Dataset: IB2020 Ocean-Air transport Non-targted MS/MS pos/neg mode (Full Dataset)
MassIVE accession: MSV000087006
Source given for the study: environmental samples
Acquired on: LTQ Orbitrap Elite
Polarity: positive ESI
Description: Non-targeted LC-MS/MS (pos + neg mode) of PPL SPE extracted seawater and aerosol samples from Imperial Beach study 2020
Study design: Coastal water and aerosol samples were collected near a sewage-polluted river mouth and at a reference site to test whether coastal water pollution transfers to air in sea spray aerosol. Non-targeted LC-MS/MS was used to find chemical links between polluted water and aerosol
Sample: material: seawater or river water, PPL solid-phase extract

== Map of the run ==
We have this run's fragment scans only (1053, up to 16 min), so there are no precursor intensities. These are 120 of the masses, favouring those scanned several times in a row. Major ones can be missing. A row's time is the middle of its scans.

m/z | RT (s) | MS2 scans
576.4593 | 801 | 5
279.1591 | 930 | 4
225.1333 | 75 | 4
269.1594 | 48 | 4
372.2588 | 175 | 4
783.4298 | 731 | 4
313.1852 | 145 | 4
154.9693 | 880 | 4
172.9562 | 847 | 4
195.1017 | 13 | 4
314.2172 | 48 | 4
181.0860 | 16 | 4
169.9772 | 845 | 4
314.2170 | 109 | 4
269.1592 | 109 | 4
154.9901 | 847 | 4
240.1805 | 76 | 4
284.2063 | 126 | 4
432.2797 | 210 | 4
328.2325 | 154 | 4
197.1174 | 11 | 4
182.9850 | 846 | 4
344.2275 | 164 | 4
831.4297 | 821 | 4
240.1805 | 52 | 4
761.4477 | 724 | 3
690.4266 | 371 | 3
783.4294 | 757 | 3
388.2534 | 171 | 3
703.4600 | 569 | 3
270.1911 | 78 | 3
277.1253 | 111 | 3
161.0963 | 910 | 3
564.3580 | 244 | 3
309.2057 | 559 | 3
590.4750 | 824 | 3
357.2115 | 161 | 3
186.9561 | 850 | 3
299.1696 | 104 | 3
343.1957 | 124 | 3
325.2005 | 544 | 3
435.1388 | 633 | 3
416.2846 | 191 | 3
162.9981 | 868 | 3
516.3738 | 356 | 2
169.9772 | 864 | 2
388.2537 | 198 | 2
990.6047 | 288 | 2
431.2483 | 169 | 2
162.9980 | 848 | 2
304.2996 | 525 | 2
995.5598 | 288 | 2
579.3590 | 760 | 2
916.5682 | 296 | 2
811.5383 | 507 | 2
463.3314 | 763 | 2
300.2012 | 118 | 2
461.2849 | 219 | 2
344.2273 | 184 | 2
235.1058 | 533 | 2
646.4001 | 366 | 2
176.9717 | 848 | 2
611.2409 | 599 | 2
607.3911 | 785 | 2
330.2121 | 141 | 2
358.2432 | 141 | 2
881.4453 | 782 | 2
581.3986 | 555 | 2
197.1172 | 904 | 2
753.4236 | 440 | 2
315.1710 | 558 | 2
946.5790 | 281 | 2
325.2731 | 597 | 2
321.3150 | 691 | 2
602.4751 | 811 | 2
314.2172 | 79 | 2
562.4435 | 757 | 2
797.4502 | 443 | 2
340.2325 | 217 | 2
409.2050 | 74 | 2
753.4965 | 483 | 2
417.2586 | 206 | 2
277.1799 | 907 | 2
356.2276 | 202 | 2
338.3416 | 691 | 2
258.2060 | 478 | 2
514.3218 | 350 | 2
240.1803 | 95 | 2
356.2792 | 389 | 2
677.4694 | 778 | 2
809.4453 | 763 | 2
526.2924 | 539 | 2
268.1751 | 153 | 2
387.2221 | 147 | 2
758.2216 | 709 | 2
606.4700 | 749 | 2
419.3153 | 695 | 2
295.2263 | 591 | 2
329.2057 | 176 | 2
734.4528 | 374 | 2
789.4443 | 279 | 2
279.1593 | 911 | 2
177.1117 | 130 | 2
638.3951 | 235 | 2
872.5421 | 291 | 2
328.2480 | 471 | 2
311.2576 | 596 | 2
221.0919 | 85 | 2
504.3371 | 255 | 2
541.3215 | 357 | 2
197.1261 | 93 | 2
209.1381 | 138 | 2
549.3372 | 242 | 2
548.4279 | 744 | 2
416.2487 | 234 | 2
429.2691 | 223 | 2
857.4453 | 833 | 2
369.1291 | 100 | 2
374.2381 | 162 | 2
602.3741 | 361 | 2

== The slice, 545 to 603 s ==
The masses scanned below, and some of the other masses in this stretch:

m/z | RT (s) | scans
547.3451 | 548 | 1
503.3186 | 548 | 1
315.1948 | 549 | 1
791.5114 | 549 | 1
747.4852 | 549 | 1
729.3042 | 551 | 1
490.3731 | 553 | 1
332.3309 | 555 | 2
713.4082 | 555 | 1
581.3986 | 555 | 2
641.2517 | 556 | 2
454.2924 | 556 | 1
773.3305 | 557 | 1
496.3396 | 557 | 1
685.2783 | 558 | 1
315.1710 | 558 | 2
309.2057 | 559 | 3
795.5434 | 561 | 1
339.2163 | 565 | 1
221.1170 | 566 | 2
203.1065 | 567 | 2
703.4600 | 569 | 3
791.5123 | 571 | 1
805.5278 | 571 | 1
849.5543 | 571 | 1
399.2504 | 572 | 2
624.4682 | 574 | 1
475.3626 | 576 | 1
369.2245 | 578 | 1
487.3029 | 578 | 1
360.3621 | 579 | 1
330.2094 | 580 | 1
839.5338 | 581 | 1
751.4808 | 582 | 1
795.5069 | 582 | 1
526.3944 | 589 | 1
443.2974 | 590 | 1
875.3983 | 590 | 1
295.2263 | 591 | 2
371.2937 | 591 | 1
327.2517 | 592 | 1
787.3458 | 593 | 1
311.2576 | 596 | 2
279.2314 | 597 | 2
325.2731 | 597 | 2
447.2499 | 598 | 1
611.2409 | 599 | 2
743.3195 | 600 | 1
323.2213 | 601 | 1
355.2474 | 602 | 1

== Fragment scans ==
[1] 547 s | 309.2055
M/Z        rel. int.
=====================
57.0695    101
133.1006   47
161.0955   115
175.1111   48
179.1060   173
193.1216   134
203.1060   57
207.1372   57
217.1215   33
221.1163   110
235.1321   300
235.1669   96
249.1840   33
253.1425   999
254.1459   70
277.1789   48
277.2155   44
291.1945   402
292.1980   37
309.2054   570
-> Fragments: 291.1945 C18H27O3+, 253.1425 C14H21O4+, 235.1321 C14H19O3+. Composition C18H29O4+; not identified further. Confidence 0.98.

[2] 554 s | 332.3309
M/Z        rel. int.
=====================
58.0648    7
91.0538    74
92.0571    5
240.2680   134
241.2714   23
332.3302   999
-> Fragments: 240.2680 C16H34N+, 91.0538 C7H7+, 58.0648 C3H8N+. [M]+ of C23H42N: Benzyl-dimethyl-tetradecylammonium, CCCCCCCCCCCCCC[N+](C)(C)Cc1ccccc1, or an isomer much like it. Confidence 0.96. Class: Benzene and substituted derivatives.

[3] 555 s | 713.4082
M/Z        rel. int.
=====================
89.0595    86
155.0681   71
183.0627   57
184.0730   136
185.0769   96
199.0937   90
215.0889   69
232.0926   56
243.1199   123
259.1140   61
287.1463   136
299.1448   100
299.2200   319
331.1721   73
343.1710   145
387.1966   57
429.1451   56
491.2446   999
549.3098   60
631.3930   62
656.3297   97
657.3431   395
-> Mass differences fit C4H8 to 657.3431. Low-mass fragments fit 89.0595 C4H9O2+.

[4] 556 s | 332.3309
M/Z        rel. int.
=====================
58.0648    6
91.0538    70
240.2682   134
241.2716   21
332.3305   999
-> Peaks explained: 240.2682 C16H34N+, 91.0538 C7H7+, 58.0648 C3H8N+. [M]+ of C23H42N: Benzyl-dimethyl-tetradecylammonium, CCCCCCCCCCCCCC[N+](C)(C)Cc1ccccc1, or an isomer much like it. Confidence 0.97.

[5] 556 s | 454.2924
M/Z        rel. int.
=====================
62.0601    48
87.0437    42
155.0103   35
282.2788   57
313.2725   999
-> Peaks explained: 313.2725 C19H37O3+, 282.2788 C18H36NO+, 62.0601 C2H8NO+. Lipid: LPE 16:0 (C21H44NO7P, [M+H]+). The spectrum gives chain length, not branching or attachment site.

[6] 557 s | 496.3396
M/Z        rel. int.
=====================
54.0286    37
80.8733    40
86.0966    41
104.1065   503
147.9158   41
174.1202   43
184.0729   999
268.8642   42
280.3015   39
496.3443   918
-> Fragment formulas: 184.0729 C5H15NO4P+, 104.1065 C5H14NO+, 86.0966 C5H12N+. [M+H]+ of LPC 16:0, C24H50NO7P (rule-based lipid annotation).

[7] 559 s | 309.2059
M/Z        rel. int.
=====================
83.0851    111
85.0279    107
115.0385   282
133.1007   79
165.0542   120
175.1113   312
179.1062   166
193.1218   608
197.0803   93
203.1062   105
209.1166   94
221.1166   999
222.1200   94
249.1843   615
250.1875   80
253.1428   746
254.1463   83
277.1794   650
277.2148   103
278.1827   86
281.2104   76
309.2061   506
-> Fragments: 253.1428 C14H21O4+, 221.1166 C13H17O3+. Composition C18H29O4+; not identified further. Confidence 0.93.

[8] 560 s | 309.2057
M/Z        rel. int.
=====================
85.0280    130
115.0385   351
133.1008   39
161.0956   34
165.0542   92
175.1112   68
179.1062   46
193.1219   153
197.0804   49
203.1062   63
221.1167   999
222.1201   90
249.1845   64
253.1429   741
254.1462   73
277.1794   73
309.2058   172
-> Assigned product ions: 253.1429 C14H21O4+, 221.1167 C13H17O3+, 193.1219 C12H17O2+, 165.0542 C9H9O3+, 115.0385 C5H7O3+, 85.0280 C4H5O2+. Composition C18H29O4+; not identified further. Confidence 0.99.

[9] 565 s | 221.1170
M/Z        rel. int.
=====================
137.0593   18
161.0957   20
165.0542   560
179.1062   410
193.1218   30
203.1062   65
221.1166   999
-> Assigned product ions: 179.1062 C11H15O2+, 165.0542 C9H9O3+. Composition C13H17O3+; not identified further. Confidence 1.00.

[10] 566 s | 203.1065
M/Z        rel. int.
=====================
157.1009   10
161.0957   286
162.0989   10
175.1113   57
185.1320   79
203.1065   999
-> Assigned ions: 175.1113 C12H15O+, 161.0957 C11H13O+. Composition C13H15O2+; not identified further. Confidence 1.00.

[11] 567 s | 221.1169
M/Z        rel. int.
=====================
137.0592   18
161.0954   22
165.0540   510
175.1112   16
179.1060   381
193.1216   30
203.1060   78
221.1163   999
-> Fragment formulas: 203.1060 C13H15O2+, 193.1216 C12H17O2+, 179.1060 C11H15O2+, 165.0540 C9H9O3+. Composition C13H17O3+; not identified further. Confidence 1.00.

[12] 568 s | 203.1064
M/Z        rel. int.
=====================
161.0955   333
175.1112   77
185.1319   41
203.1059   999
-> Assigned product ions: 175.1112 C12H15O+, 161.0955 C11H13O+. Composition C13H15O2+; not identified further. Confidence 1.00.

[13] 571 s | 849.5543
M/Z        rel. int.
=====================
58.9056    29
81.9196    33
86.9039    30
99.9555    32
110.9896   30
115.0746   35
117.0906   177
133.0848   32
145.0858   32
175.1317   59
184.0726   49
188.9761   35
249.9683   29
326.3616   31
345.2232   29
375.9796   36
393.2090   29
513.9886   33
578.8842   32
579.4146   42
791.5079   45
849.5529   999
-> Low-mass fragments fit 117.0906 C6H13O2+, 115.0746 C6H11O2+.

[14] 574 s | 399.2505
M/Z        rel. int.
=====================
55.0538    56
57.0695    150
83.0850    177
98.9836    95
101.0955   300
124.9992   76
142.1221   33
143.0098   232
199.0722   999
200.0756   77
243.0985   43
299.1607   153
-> Fragments: 199.0722 C6H16O5P+, 143.0098 C2H8O5P+, 101.0955 C6H13O+. Tri(butoxyethyl)phosphate, C18H39O7P, [M+H]+, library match (level 2). SMILES CCCCOCCOP(=O)(OCCOCCCC)OCCOCCCC Stereochemistry is not determined.

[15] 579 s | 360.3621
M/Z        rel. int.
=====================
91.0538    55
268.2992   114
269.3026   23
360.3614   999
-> [M]+ of C25H46N: Cetalkonium, CCCCCCCCCCCCCCCC[N+](C)(C)Cc1ccccc1, or an isomer much like it. Confidence 0.97.

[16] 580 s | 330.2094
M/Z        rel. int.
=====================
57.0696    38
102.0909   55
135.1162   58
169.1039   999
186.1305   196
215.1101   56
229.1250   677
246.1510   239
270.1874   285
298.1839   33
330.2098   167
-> Fragment formulas: 270.1874 C15H28NOS+, 229.1250 C12H21O2S+, 169.1039 C10H17S+. C17H32NO3S+; most likely C17H31NO3S as [M+H]+. No structure assigned. Confidence 0.92.

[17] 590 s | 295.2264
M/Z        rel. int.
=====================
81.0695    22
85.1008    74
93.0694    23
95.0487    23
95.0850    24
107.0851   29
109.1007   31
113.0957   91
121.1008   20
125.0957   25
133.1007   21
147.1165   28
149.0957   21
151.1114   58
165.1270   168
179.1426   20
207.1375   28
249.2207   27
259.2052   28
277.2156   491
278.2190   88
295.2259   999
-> Fragment formulas: 277.2156 C18H29O2+, 165.1270 C11H17O+. Composition C18H31O3+; not identified further. Confidence 1.00. Class: Fatty Acyls.

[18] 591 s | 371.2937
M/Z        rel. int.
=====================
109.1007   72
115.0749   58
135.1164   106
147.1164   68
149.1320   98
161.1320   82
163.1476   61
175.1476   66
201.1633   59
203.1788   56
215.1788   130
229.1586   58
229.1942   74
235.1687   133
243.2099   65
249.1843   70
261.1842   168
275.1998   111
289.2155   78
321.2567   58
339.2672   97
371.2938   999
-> Fragment formulas: 261.1842 C17H25O2+, 235.1687 C15H23O2+, 215.1788 C16H23+. Composition C25H39O2+; not identified further. Confidence 1.00.

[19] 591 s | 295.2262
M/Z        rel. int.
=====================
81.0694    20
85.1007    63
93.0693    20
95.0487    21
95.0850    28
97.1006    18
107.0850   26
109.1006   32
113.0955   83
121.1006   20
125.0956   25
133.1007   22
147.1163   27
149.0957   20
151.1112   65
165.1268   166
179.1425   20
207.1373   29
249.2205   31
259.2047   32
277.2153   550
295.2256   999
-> Assigned product ions: 277.2153 C18H29O2+, 165.1268 C11H17O+, 151.1112 C10H15O+, 113.0955 C7H13O+. Composition C18H31O3+; not identified further. Confidence 1.00. Class: Fatty Acyls.

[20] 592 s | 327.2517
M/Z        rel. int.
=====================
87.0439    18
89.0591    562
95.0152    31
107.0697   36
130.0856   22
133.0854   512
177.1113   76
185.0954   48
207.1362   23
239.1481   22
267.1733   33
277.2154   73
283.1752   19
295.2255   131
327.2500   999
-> Mass differences fit CH4O to 295.2255. Best ion formula, uncertain: C17H36NaO4+. Confidence 0.57.

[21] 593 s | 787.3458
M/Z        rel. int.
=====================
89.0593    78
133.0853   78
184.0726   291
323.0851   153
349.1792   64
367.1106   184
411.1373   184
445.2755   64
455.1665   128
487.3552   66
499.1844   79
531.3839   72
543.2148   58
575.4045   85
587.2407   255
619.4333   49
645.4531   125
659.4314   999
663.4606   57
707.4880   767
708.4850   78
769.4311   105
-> Low-mass fragments fit 89.0593 C4H9O2+.

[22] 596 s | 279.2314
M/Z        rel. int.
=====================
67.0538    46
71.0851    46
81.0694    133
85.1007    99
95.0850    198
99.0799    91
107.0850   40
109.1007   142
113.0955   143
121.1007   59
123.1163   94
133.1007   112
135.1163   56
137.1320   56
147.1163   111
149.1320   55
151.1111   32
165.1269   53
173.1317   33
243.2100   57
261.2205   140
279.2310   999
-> Fragment formulas: 261.2205 C18H29O+, 113.0955 C7H13O+, 109.1007 C8H13+, 95.0850 C7H11+. Composition C18H31O2+; not identified further. May be an in-source fragment. Confidence 1.00.

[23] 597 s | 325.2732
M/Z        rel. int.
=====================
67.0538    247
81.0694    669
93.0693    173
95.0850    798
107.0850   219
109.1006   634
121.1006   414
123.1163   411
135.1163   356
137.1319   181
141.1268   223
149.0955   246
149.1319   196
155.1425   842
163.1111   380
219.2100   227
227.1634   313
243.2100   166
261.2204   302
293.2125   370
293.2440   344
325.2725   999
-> Peaks explained: 155.1425 C10H19O+, 95.0850 C7H11+. Level 3: related to FA 18:3 ethyl ester, with +H2O (+18.0106 Da). 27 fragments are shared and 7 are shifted. That gives C20H37O3+. The scaffold is a hypothesis.

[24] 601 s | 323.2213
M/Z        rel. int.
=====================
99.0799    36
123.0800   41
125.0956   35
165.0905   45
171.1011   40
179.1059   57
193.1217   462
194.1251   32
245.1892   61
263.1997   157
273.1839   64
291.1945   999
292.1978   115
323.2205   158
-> Assigned ions: 291.1945 C18H27O3+, 263.1997 C17H27O2+, 193.1217 C12H17O2+. Composition C19H31O4+; not identified further. Confidence 0.92.

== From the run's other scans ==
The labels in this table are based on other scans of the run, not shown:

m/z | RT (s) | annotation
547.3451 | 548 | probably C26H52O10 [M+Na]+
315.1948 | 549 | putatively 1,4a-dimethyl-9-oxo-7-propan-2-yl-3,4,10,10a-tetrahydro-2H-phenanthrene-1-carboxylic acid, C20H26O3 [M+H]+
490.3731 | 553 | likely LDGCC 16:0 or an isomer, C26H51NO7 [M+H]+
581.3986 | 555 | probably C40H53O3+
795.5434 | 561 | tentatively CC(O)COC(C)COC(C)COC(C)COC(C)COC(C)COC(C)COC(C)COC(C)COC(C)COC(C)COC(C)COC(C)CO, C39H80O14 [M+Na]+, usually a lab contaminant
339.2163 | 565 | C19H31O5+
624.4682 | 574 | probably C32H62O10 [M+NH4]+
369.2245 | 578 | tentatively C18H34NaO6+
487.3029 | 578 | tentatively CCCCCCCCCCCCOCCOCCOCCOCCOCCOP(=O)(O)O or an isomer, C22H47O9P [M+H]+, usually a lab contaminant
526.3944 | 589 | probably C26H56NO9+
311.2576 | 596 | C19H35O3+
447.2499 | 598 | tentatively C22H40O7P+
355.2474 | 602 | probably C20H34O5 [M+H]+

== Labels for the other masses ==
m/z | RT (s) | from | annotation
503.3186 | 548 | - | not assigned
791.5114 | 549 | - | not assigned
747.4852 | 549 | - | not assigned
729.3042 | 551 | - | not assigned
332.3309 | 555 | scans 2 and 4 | Benzyl-dimethyl-tetradecylammonium or an isomer, C23H42N [M]+, usually a lab contaminant
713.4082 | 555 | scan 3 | not assigned
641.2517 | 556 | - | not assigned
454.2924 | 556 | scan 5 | LPE 16:0, C21H44NO7P [M+H]+
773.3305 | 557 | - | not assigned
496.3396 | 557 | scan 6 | LPC 16:0, C24H50NO7P [M+H]+
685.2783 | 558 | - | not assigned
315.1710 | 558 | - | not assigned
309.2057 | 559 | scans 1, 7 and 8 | C18H29O4+
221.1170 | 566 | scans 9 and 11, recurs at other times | C13H17O3+ (perhaps background, or a peak's tail)
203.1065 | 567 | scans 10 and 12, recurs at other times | C13H15O2+ (perhaps background, or a peak's tail)
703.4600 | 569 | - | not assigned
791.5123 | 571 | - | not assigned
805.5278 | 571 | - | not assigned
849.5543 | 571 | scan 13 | not assigned
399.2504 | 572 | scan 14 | putatively Tri(butoxyethyl)phosphate, C18H39O7P [M+H]+, usually a lab contaminant
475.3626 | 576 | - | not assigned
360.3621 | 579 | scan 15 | Cetalkonium or an isomer, C25H46N [M]+, usually a lab contaminant
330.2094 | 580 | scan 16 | probably C17H31NO3S [M+H]+
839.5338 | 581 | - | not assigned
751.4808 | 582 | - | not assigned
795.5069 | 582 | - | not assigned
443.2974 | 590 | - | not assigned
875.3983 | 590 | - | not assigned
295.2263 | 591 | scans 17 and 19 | C18H31O3+
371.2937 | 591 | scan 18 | C25H39O2+
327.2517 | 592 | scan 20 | tentatively C17H36NaO4+
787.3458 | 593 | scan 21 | not assigned
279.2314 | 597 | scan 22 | C18H31O2+
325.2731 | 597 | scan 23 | C20H37O3+
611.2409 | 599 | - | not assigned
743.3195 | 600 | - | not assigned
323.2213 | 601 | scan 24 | C19H31O4+